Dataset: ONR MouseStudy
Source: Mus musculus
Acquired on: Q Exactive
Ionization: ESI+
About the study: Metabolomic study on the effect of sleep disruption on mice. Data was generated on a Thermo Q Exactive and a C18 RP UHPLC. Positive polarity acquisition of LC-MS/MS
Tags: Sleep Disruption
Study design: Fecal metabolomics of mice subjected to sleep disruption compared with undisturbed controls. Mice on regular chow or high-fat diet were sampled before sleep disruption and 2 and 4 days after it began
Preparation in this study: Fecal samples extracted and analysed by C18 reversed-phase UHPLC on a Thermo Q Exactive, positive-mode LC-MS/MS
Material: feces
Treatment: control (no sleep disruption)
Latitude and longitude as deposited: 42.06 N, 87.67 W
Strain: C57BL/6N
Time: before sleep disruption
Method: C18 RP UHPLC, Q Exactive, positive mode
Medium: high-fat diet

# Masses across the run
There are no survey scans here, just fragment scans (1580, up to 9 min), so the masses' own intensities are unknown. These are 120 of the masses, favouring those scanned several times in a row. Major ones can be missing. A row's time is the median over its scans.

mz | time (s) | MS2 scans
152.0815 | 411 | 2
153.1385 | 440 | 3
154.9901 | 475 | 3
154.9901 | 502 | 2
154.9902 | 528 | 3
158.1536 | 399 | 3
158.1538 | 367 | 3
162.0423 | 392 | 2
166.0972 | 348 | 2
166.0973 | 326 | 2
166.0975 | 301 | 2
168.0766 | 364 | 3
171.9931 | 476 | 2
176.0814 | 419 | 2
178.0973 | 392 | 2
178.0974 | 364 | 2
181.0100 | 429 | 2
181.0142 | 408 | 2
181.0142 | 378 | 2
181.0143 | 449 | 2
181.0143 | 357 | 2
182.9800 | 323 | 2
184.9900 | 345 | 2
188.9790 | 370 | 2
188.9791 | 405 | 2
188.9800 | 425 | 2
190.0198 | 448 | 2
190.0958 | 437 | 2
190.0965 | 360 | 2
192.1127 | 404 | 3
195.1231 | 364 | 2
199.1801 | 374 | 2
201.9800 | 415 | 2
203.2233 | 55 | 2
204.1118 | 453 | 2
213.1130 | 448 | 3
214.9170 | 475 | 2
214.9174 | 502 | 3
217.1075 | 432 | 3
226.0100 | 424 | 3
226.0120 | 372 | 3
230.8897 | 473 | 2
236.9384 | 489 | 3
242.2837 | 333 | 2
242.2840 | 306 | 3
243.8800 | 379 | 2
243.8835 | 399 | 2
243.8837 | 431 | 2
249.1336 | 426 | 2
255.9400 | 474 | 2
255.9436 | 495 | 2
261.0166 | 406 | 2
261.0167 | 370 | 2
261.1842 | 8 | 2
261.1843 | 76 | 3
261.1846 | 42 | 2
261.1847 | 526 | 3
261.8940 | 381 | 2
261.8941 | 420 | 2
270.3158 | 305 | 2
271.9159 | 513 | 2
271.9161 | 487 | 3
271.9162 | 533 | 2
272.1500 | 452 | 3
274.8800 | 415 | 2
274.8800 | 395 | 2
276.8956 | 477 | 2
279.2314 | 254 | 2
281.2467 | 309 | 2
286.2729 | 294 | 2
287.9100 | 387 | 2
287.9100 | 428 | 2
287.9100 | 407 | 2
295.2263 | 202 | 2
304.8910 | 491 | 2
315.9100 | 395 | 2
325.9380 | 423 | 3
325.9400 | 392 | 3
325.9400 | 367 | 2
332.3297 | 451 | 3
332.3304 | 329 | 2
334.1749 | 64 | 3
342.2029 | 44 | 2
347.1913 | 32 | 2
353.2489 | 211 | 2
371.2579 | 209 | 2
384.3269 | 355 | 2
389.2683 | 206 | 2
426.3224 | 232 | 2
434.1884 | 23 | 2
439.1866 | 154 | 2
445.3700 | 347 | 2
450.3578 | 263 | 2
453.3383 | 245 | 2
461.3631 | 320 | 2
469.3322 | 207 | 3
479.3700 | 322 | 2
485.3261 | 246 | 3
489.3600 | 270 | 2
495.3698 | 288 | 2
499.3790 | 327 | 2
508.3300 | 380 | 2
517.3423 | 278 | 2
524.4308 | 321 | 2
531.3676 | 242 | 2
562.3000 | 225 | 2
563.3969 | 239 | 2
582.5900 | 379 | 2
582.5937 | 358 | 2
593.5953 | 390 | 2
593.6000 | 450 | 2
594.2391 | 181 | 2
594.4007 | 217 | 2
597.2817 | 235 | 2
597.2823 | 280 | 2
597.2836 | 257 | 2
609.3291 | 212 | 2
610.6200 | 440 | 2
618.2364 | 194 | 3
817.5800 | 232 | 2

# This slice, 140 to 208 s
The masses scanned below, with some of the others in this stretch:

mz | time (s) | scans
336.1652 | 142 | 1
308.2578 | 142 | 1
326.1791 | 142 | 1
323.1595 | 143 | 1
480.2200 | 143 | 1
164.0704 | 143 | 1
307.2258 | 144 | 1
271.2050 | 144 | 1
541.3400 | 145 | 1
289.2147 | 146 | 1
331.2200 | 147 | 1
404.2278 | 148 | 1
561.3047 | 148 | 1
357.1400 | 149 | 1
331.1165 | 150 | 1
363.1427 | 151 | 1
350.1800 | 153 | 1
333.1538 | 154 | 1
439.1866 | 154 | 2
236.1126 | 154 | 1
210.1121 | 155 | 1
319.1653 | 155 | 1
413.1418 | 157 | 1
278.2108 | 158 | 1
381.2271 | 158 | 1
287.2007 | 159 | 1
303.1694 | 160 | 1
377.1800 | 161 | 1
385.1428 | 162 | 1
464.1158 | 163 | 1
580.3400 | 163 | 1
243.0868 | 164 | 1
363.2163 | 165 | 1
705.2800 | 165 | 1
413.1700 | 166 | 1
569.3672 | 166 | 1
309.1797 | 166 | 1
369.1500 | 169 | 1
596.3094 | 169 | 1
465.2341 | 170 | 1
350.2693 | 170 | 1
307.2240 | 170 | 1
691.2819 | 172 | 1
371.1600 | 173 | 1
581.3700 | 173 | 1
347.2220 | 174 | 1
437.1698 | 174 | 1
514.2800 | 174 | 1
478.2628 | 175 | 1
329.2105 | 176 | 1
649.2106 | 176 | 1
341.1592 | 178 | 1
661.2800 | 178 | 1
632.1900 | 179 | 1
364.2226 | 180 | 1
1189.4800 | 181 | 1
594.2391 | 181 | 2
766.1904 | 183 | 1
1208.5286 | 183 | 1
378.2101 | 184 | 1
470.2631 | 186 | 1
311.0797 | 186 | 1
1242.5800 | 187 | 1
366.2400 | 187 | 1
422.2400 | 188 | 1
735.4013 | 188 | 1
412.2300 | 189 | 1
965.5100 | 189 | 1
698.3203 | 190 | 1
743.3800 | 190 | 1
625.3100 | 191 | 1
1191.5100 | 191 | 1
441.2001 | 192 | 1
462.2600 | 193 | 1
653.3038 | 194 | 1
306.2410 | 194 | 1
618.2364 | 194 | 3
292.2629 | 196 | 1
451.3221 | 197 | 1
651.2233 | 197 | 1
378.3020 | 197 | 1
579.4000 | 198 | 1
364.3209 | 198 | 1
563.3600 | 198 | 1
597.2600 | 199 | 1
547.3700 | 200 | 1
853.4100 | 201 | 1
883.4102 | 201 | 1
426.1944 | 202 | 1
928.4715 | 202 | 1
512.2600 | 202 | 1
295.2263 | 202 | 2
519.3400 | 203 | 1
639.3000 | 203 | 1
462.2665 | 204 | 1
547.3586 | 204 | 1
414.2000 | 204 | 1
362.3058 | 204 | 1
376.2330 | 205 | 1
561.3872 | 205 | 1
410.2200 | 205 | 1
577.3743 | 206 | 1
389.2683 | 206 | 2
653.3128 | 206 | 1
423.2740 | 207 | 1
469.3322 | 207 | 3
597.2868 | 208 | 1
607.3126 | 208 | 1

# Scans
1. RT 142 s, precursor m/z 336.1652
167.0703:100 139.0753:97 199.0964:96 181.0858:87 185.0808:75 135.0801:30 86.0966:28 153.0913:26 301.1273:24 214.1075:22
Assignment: Ion formula C14H26NO8+; adduct and structure open.
Peak formulas, by exact mass:
  301.1273 C14H21O7+ (H2O + NH3 lost)
  214.1075 C10H16NO4+ (C4H10O4 lost)
  199.0964 C10H15O4+ (C4H11NO4 lost)
  185.0808 C9H13O4+ (C5H13NO4 lost)
  181.0858 C10H13O3+
  167.0703 C9H11O3+
  153.0913 C9H13O2+ (C5H13NO6 lost)
  139.0753 C8H11O2+ (C6H15NO6 lost)
  135.0801 C9H11O+

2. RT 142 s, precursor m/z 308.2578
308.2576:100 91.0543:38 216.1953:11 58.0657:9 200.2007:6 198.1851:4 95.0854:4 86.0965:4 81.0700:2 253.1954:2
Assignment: Ion formula C19H34NO2+; adduct and structure open.
Peak formulas, by exact mass:
  308.2576 precursor
  216.1953 C12H26NO2+ (C7H8 lost)
  200.2007 C12H26NO+ (C7H8O lost)
  198.1851 C12H24NO+ (C7H10O lost)
  95.0854 C7H11+
  91.0543 C7H7+
  86.0965 C5H12N+
  81.0700 C6H9+
  58.0657 C3H8N+
Ranked candidates for C19H34NO2 [M]+:
  C[N+](C)(CCCCCCCCC(O)CO)Cc1ccccc1 (in silico), p=0.15
  C[N+](C)(Cc1ccccc1)CC(O)CCCCCCCCO (in silico), p=0.03
  other, p=0.82

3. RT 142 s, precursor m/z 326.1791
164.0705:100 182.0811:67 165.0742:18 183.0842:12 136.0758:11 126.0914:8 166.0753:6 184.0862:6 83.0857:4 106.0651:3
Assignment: Candidate ion formulas, none certain: C17H28NO3S+, score 0.29.

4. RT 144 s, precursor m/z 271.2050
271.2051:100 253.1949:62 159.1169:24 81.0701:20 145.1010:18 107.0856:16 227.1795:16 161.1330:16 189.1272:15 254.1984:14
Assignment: Ion formula C19H27O+; adduct and structure open.
Peak formulas, by exact mass:
  271.2051 precursor
  253.1949 C19H25+ (H2O lost)
  227.1795 C17H23+ (C2H4O lost)
  189.1272 C13H17O+ (C6H10 lost)
  161.1330 C12H17+ (C7H10O lost)
  159.1169 C12H15+ (C7H12O lost)
  145.1010 C11H13+ (C8H14O lost)
  107.0856 C8H11+ (C11H16O lost)
  81.0701 C6H9+ (C13H18O lost)

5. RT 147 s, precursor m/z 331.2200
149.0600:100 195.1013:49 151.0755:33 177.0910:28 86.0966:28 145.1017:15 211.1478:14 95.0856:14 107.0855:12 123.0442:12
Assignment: Low-mass fragments fit 145.1017 C11H13+, 107.0855 C8H11+, 95.0856 C7H11+, 86.0966 C5H12N+. Possible markers: 86.0966 (leucine or isoleucine immonium).

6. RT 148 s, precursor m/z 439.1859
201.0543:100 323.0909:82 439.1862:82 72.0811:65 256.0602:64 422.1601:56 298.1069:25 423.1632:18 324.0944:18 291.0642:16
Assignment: Best ion formula, uncertain: C24H27N2O6+.
Peak formulas, by exact mass:
  439.1862 precursor
  422.1601 C24H24NO6+ (NH3 lost)
  323.0909 C19H15O5+ (C5H12N2O lost)
  298.1069 C17H16NO4+ (C7H11NO2 lost)
  291.0642 C18H11O4+ (C6H16N2O2 lost)
  256.0602 C14H10NO4+ (C10H17NO2 lost)
  201.0543 C12H9O3+
  72.0811 C4H10N+

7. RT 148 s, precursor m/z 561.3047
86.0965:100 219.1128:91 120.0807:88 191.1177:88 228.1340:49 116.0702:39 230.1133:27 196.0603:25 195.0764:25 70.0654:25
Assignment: Ion C27H41N6O7+, likely [M+H]+ of C27H40N6O7; structure open. Class: Polypeptides.
Peak formulas, by exact mass:
  230.1133 C9H16N3O4+
  228.1340 C10H18N3O3+
  219.1128 C12H15N2O2+
  196.0603 C9H10NO4+
  195.0764 C9H11N2O3+
  191.1177 C11H15N2O+
  120.0807 C8H10N+
  116.0702 C5H10NO2+
  86.0965 C5H12N+
  70.0654 C4H8N+

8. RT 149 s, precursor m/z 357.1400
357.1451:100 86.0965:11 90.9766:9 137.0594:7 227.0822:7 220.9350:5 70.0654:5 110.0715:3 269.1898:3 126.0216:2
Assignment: Low-mass fragments fit 86.0965 C5H12N+, 70.0654 C4H8N+. Possible markers: 86.0965 (leucine or isoleucine immonium), 70.0654 (proline immonium).

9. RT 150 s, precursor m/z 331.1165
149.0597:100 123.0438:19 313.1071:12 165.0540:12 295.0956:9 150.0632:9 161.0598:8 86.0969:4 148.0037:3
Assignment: Ion C18H19O6+, likely [M+H]+ of C18H18O6; structure open.
Peak formulas, by exact mass:
  313.1071 C18H17O5+ (H2O lost)
  295.0956 C18H15O4+ (2 H2O lost)
  165.0540 C9H9O3+ (C9H10O3 lost)
  161.0598 C10H9O2+ (C8H10O4 lost)
  149.0597 C9H9O2+ (C9H10O4 lost)
  123.0438 C7H7O2+
Ranked candidates for C18H18O6 [M+H]+:
  3,4-bis[(3,4-dihydroxyphenyl)methyl]oxolan-2-one, O=C1OCC(Cc2ccc(O)c(O)c2)C1Cc1ccc(O)c(O)c1, p=0.13
  O=C1OCC(Cc2cc(O)cc(O)c2)C1Cc1cc(O)cc(O)c1 (in silico), p=0.06
  other, p=0.81

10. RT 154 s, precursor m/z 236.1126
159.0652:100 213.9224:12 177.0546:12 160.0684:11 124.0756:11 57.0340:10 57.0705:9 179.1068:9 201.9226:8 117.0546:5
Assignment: [M+NH4]+ of C9H14O6, probably triacetin, CC(=O)OCC(COC(C)=O)OC(C)=O.
Peak formulas, by exact mass:
  159.0652 C7H11O4+ (C2H7NO2 lost)
  117.0546 C5H9O3+ (C4H9NO3 lost)
  57.0705 C4H9+ (C5H9NO6 lost)
  57.0340 C3H5O+ (C6H13NO5 lost)
Ranked candidates for C9H14O6 [M+NH4]+:
  triacetin, CC(=O)OCC(COC(C)=O)OC(C)=O, p=0.83
  other, p=0.17

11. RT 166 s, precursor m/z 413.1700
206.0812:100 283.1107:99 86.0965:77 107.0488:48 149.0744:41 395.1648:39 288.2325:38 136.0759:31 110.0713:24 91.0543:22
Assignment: Ion C19H29N2O6S+, likely [M+H]+ of C19H28N2O6S; structure open.
Peak formulas, by exact mass:
  395.1648 C19H27N2O5S+ (H2O lost)
  283.1107 C13H19N2O3S+ (C6H10O3 lost)
  206.0812 C11H12NO3+
  149.0744 C5H13N2OS+
  136.0759 C8H10NO+
  107.0488 C7H7O+
  91.0543 C7H7+
  86.0965 C5H12N+
Ranked candidates for C19H28N2O6S [M+H]+:
  CC(C)(CO)C(O)C(=O)NCCC(=O)NCCSC(=O)Cc1ccc(O)cc1 (in silico), p=0.17
  other, p=0.83

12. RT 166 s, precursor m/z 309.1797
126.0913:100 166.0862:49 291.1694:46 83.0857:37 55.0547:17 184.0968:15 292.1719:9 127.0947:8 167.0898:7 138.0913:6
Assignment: C16H25N2O4+ fits the precursor's mass; [M+H]+ of C16H24N2O4. Structure not assigned.
Peak formulas, by exact mass:
  291.1694 C16H23N2O3+ (H2O lost)
  184.0968 C9H14NO3+ (C7H11NO lost)
  166.0862 C9H12NO2+ (C7H13NO2 lost)
  138.0913 C8H12NO+ (C8H13NO3 lost)
  126.0913 C7H12NO+ (C9H13NO3 lost)
  83.0857 C6H11+
  55.0547 C4H7+

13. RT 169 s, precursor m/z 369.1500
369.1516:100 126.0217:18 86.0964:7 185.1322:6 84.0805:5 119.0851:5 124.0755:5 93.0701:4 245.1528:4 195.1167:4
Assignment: Low-mass fragments fit 119.0851 C9H11+, 93.0701 C7H9+, 86.0964 C5H12N+, 84.0805 C5H10N+. Possible markers: 86.0964 (leucine or isoleucine immonium), 84.0805 (lysine or pipecolate immonium).

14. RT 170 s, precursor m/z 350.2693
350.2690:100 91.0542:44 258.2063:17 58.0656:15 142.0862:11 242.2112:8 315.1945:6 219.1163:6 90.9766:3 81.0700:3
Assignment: Ion formula C21H36NO3+; adduct and structure open.
Peak formulas, by exact mass:
  350.2690 precursor
  258.2063 C14H28NO3+ (C7H8 lost)
  242.2112 C14H28NO2+ (C7H8O lost)
  142.0862 C7H12NO2+
  91.0542 C7H7+
  81.0700 C6H9+
  58.0656 C3H8N+

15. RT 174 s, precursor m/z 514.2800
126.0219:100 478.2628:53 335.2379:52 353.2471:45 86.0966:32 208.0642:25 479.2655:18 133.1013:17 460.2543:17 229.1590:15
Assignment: Level 3: related to the [M+H]+ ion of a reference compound, CC(CCC(=O)NCCS(=O)(=O)O)C1CCC2C3C=CC4CC(=O)CCC4(C)C3CC(O)C12C, with +H2O (+18.0106 Da). Ion formula C26H44NO7S+. Likely change: water added: a hydrated form, or a less dehydrated ion of the same compound. The scaffold is a hypothesis.
Peak formulas, by exact mass:
  478.2628 C26H40NO5S+ (2 H2O lost)
  460.2543 C26H38NO4S+ (3 H2O lost)
  353.2471 C24H33O2+
  335.2379 C24H31O+
  229.1590 C16H21O+
  208.0642 C7H14NO4S+
  133.1013 C10H13+
  126.0219 C2H8NO3S+
  86.0966 C5H12N+

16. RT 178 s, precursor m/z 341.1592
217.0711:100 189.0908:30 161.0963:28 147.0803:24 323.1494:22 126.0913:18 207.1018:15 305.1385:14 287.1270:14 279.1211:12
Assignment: Best ion formula, uncertain: C17H25O7+. This ion alone may not settle the call.
Peak formulas, by exact mass:
  323.1494 C17H23O6+ (H2O lost)
  305.1385 C17H21O5+ (2 H2O lost)
  287.1270 C17H19O4+ (3 H2O lost)
  279.1211 C15H19O5+ (C2H6O2 lost)
  217.0711 C9H13O6+ (C8H12O lost)
  207.1018 C12H15O3+ (C5H10O4 lost)
  189.0908 C12H13O2+ (C5H12O5 lost)
  161.0963 C11H13O+ (C6H12O6 lost)
  147.0803 C10H11O+ (C7H14O6 lost)

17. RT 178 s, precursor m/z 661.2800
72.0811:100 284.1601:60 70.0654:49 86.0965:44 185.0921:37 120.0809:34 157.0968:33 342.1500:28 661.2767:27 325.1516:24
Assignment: Low-mass fragments fit 120.0809 C8H10N+, 86.0965 C5H12N+, 72.0811 C4H10N+, 70.0654 C4H8N+. Possible markers: 120.0809 (phenylalanine immonium), 86.0965 (leucine or isoleucine immonium), 70.0654 (proline immonium). Candidate ion formulas, none certain: C29H45N2O15+, score 0.10.

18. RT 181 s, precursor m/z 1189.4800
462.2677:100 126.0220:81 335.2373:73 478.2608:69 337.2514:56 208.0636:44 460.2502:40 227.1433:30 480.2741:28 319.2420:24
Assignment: Not annotated.

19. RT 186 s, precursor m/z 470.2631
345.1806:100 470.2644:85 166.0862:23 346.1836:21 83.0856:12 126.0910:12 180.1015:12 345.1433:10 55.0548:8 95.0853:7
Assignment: Low-mass fragments fit 95.0853 C7H11+, 83.0856 C6H11+, 55.0548 C4H7+.

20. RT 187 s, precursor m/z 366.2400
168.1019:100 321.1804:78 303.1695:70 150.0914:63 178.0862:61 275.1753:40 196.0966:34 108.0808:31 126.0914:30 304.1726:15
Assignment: Low-mass fragments fit 108.0808 C7H10N+.

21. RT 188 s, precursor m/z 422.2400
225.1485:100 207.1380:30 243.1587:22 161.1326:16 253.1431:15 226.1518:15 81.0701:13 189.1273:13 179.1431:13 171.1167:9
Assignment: Ion C19H36NO9+, likely [M+NH4]+ of C19H32O9; structure open.
Peak formulas, by exact mass:
  243.1587 C13H23O4+ (C6H13NO5 lost)
  225.1485 C13H21O3+ (C6H15NO6 lost)
  207.1380 C13H19O2+
  189.1273 C13H17O+
  179.1431 C12H19O+
  171.1167 C13H15+
  161.1326 C12H17+
  81.0701 C6H9+

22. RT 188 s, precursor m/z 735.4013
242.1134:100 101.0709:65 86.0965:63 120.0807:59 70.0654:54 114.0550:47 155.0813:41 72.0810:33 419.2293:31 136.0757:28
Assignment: Low-mass fragments fit 120.0807 C8H10N+, 114.0550 C5H8NO2+, 101.0709 C4H9N2O+, 86.0965 C5H12N+, 72.0810 C4H10N+, 70.0654 C4H8N+. Possible markers: 120.0807 (phenylalanine immonium), 86.0965 (leucine or isoleucine immonium), 70.0654 (proline immonium).

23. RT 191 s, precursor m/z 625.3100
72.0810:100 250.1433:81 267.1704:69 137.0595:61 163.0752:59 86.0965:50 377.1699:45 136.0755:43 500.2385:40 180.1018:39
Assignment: Low-mass fragments fit 86.0965 C5H12N+, 72.0810 C4H10N+. Possible markers: 86.0965 (leucine or isoleucine immonium).

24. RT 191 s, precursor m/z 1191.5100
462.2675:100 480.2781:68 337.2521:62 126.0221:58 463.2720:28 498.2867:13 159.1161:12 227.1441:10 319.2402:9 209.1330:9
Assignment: Low-mass fragments fit 159.1161 C12H15+.

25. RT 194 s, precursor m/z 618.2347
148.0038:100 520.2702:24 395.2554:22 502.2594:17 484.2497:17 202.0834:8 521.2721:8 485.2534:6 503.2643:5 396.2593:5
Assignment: [M+Na]+ of C26H45NO10S2; a weak lead is 3-Sulfocholyltaurine, CC(CCC(=O)NCCS(=O)(=O)O)C1CCC2C3C(O)CC4CC(OS(=O)(=O)O)CCC4(C)C3CC(O)C12C or something close to it. Class: Steroids and steroid derivatives.
Peak formulas, by exact mass:
  520.2702 C26H43NNaO6S+ (H2O4S lost)
  202.0834 C10H13NNaO2+
Ranked candidates for C26H45NO10S2 [M+Na]+:
  3-Sulfocholyltaurine, CC(CCC(=O)NCCS(=O)(=O)O)C1CCC2C3C(O)CC4CC(OS(=O)(=O)O)CCC4(C)C3CC(O)C12C, p=0.14
  CC(CCC(=O)NCCS(=O)(=O)O)C1CCC2C3C(OS(=O)(=O)O)CC4CC(O)CCC4(C)C3CC(O)C12C, p=0.09
  CC(CCC(=O)NCCS(=O)(=O)O)C1CCC2C3C(OS(=O)(=O)O)C(O)C4CC(O)CCC4(C)C3CCC12C, p=0.07
  other, p=0.70

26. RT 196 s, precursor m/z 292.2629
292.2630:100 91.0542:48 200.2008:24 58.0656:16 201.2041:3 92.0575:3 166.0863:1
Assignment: Ion C19H34NO+, likely [M]+ of C19H34NO; structure open. Class: Benzene and substituted derivatives.
Peak formulas, by exact mass:
  292.2630 precursor
  200.2008 C12H26NO+ (C7H8 lost)
  91.0542 C7H7+
  58.0656 C3H8N+
Ranked candidates for C19H34NO [M]+:
  C[N+](C)(CCCCCCCCCCO)Cc1ccccc1 (in silico), p=0.22
  other, p=0.78

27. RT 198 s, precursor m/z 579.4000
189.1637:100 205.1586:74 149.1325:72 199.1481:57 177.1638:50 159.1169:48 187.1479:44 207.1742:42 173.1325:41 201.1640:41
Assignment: Best ion formula, uncertain: C32H55N2O7+.
Peak formulas, by exact mass:
  207.1742 C14H23O+
  205.1586 C14H21O+
  201.1640 C15H21+
  199.1481 C15H19+
  189.1637 C14H21+
  187.1479 C14H19+
  177.1638 C13H21+
  173.1325 C13H17+
  159.1169 C12H15+
  149.1325 C11H17+

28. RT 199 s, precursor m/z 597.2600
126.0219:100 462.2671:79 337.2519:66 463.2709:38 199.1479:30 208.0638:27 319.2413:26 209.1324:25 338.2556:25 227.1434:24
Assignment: [M+H]+ of C26H45NO10S2; a weak lead is 3-Sulfocholyltaurine, CC(CCC(=O)NCCS(=O)(=O)O)C1CCC2C3C(O)CC4CC(OS(=O)(=O)O)CCC4(C)C3CC(O)C12C or something close to it. Class: Steroids and steroid derivatives. What was isolated is the M+1 isotope of that ion.

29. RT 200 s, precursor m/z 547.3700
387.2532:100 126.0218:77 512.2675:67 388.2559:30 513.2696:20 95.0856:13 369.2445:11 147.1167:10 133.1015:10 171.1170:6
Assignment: Low-mass fragments fit 171.1170 C13H15+, 147.1167 C11H15+, 133.1015 C10H13+, 95.0856 C7H11+.

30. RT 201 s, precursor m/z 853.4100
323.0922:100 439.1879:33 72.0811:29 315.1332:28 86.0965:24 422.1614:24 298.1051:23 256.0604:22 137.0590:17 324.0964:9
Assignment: Low-mass fragments fit 86.0965 C5H12N+, 72.0811 C4H10N+. Possible markers: 86.0965 (leucine or isoleucine immonium).

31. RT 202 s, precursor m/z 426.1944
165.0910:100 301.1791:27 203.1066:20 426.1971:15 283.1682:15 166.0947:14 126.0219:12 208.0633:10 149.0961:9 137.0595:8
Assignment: Ion C21H32NO6S+, likely [M+H]+ of C21H31NO6S; structure open.
Peak formulas, by exact mass:
  426.1971 precursor
  301.1791 C19H25O3+ (C2H7NO3S lost)
  283.1682 C19H23O2+
  208.0633 C7H14NO4S+
  203.1066 C13H15O2+
  165.0910 C10H13O2+
  149.0961 C10H13O+
  137.0595 C8H9O2+
  126.0219 C2H8NO3S+

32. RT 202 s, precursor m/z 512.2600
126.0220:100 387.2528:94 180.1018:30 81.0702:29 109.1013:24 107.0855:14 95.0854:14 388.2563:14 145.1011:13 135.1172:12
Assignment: Low-mass fragments fit 145.1011 C11H13+, 135.1172 C10H15+, 109.1013 C8H13+, 107.0855 C8H11+, 95.0854 C7H11+, 81.0702 C6H9+.

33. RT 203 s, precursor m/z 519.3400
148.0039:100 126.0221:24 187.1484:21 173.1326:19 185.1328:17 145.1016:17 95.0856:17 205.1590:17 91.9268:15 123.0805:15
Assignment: Low-mass fragments fit 173.1326 C13H17+, 145.1016 C11H13+, 95.0856 C7H11+.

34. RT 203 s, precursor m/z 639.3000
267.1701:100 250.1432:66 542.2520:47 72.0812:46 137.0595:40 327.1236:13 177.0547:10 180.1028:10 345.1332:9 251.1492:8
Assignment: Low-mass fragments fit 72.0812 C4H10N+.

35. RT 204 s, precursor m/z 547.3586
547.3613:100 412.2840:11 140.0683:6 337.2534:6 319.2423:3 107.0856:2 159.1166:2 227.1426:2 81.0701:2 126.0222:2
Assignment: Low-mass fragments fit 159.1166 C12H15+, 107.0856 C8H11+, 81.0701 C6H9+.

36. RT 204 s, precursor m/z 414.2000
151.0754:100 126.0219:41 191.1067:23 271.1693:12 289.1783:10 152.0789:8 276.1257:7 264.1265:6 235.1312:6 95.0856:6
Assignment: Low-mass fragments fit 95.0856 C7H11+.

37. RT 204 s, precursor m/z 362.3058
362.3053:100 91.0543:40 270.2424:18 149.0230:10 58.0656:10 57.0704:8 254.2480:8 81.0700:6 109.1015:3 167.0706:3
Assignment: [M]+ of C23H40NO2; a weak lead is C[N+](C)(CCCCCCCCCCCCCC(=O)O)Cc1ccccc1 or something close to it.
Peak formulas, by exact mass:
  362.3053 precursor
  270.2424 C16H32NO2+ (C7H8 lost)
  254.2480 C16H32NO+ (C7H8O lost)
  109.1015 C8H13+
  91.0543 C7H7+
  81.0700 C6H9+
  58.0656 C3H8N+
  57.0704 C4H9+
Ranked candidates for C23H40NO2 [M]+:
  C[N+](C)(CCCCCCCCCCCCCC(=O)O)Cc1ccccc1, p=0.44
  other, p=0.56

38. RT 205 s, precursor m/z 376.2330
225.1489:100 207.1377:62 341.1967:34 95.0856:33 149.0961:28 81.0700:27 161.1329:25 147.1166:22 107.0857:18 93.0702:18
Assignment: Ion C18H34NO7+, likely [M+NH4]+ of C18H30O7; structure open.
Peak formulas, by exact mass:
  341.1967 C18H29O6+ (H2O + NH3 lost)
  225.1489 C13H21O3+ (C5H13NO4 lost)
  161.1329 C12H17+
  149.0961 C10H13O+
  147.1166 C11H15+
  107.0857 C8H11+
  95.0856 C7H11+
  93.0702 C7H9+
  81.0700 C6H9+

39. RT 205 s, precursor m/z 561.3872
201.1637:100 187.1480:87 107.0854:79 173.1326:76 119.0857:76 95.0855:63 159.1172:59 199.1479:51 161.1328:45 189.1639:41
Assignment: Low-mass fragments fit 173.1326 C13H17+, 161.1328 C12H17+, 159.1172 C12H15+, 119.0857 C9H11+, 107.0854 C8H11+, 95.0855 C7H11+. Candidate ion formulas, none certain: C32H53N2O6+, score 0.10.

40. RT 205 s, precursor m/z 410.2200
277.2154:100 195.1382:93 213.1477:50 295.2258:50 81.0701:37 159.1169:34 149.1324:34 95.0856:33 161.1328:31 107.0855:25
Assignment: Low-mass fragments fit 161.1328 C12H17+, 159.1169 C12H15+, 149.1324 C11H17+, 107.0855 C8H11+, 95.0856 C7H11+, 81.0701 C6H9+.

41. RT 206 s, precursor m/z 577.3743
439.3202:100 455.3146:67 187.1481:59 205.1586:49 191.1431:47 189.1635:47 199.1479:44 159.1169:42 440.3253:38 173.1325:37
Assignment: Low-mass fragments fit 173.1325 C13H17+, 159.1169 C12H15+. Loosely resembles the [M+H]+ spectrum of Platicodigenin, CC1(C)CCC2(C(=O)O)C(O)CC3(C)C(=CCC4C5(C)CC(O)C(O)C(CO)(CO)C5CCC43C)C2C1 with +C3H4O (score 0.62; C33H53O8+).

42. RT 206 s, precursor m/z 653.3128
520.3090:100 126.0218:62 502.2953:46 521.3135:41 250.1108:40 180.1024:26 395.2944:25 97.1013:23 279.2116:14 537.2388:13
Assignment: Low-mass fragments fit 97.1013 C7H13+.

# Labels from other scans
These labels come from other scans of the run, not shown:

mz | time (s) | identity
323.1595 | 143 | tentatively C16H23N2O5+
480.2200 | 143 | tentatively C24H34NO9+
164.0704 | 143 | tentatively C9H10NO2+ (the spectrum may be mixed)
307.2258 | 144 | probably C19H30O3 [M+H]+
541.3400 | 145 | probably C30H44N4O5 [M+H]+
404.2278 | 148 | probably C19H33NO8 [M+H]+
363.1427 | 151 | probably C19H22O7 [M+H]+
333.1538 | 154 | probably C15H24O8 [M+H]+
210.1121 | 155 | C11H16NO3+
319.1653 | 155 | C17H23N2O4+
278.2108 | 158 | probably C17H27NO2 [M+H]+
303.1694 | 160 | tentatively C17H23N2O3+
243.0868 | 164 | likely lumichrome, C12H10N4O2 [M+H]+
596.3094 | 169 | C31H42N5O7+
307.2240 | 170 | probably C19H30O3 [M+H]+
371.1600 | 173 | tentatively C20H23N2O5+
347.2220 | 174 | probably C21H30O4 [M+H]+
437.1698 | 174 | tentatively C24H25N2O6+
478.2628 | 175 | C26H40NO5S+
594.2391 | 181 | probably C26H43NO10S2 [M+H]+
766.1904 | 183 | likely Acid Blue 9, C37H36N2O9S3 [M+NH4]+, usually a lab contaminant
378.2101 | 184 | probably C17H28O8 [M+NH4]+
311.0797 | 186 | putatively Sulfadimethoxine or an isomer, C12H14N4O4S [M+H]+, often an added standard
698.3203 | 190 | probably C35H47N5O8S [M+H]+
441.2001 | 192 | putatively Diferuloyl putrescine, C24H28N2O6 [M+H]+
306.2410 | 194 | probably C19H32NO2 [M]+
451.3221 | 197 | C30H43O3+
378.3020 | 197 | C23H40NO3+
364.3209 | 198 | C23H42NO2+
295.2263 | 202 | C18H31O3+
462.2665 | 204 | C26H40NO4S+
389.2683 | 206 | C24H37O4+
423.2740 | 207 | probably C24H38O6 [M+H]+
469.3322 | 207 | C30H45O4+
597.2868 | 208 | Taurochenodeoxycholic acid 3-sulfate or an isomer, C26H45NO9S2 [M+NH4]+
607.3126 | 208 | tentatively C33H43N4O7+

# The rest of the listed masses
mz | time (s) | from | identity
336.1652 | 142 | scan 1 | C14H26NO8+
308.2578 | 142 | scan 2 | C19H34NO2+
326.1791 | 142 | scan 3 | unknown
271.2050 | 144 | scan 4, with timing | probably [M+H-2H2O]+ of the molecule that gives 307.2258 (C19H30O3)
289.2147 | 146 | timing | probably [M+H-H2O]+ of the molecule that gives 307.2258 (C19H30O3)
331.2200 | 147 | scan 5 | unknown
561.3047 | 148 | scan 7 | probably C27H40N6O7 [M+H]+
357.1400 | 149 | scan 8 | unknown
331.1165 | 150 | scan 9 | probably C18H18O6 [M+H]+
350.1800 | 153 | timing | probably [M+NH4]+ of the molecule that gives 333.1538 (C15H24O8)
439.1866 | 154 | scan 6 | tentatively C24H27N2O6+
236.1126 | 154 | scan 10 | likely triacetin, C9H14O6 [M+NH4]+
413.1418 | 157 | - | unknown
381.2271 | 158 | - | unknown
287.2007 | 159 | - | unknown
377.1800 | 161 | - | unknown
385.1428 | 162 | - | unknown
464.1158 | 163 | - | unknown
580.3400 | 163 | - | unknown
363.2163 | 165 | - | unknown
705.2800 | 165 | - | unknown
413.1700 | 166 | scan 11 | probably C19H28N2O6S [M+H]+
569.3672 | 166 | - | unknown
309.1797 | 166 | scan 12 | probably C16H24N2O4 [M+H]+
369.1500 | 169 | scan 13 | unknown
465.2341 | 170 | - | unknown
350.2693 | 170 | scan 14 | C21H36NO3+
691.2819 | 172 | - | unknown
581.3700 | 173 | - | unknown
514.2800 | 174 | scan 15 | C26H44NO7S+
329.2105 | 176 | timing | probably [M+H-H2O]+ of the molecule that gives 347.2220 (C21H30O4)
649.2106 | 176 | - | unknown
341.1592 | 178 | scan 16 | tentatively C17H25O7+
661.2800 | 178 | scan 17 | unknown
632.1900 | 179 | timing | probably [M+K]+ of the molecule that gives 594.2391 (C26H43NO10S2)
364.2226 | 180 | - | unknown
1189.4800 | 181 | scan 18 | unknown
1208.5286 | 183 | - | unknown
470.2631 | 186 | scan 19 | unknown
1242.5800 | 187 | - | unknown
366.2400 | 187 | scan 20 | unknown
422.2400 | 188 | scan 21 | probably C19H32O9 [M+NH4]+
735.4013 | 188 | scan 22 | unknown
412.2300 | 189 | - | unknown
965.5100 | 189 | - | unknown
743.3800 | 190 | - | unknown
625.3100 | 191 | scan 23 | unknown
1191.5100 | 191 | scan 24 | unknown
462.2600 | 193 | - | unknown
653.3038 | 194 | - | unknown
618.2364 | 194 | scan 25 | tentatively 3-Sulfocholyltaurine or an isomer, C26H45NO10S2 [M+Na]+
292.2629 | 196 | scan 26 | probably C19H34NO [M]+
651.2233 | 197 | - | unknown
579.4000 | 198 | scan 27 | tentatively C32H55N2O7+
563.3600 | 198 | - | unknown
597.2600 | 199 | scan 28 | perhaps an isotope peak of C26H46NO10S2+
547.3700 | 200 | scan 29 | unknown
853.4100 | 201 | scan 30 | unknown
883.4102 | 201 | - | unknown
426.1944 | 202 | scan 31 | probably C21H31NO6S [M+H]+
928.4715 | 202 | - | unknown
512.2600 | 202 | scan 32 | unknown
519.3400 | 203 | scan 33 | unknown
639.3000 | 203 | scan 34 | unknown
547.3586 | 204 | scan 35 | unknown
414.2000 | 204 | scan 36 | unknown
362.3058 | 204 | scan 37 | tentatively C[N+](C)(CCCCCCCCCCCCCC(=O)O)Cc1ccccc1 or an isomer, C23H40NO2 [M]+
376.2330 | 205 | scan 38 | probably C18H30O7 [M+NH4]+
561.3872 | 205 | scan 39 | unknown
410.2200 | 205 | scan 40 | unknown
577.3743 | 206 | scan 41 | unknown
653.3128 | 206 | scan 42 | unknown

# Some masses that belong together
- At 144 s, 3 masses probably come from one molecule, C19H30O3: 307.2258 [M+H]+, 289.2147 [M+H-H2O]+ and 271.2050 [M+H-2H2O]+.
- At 154 s, 2 masses probably come from one molecule, C15H24O8: 333.1538 [M+H]+ and 350.1800 [M+NH4]+.
- At 174 s, 2 masses probably come from one molecule, C21H30O4: 347.2220 [M+H]+ and 329.2105 [M+H-H2O]+.
- At 181 s, 2 masses probably come from one molecule, C26H43NO10S2: 594.2391 [M+H]+ and 632.1900 [M+K]+.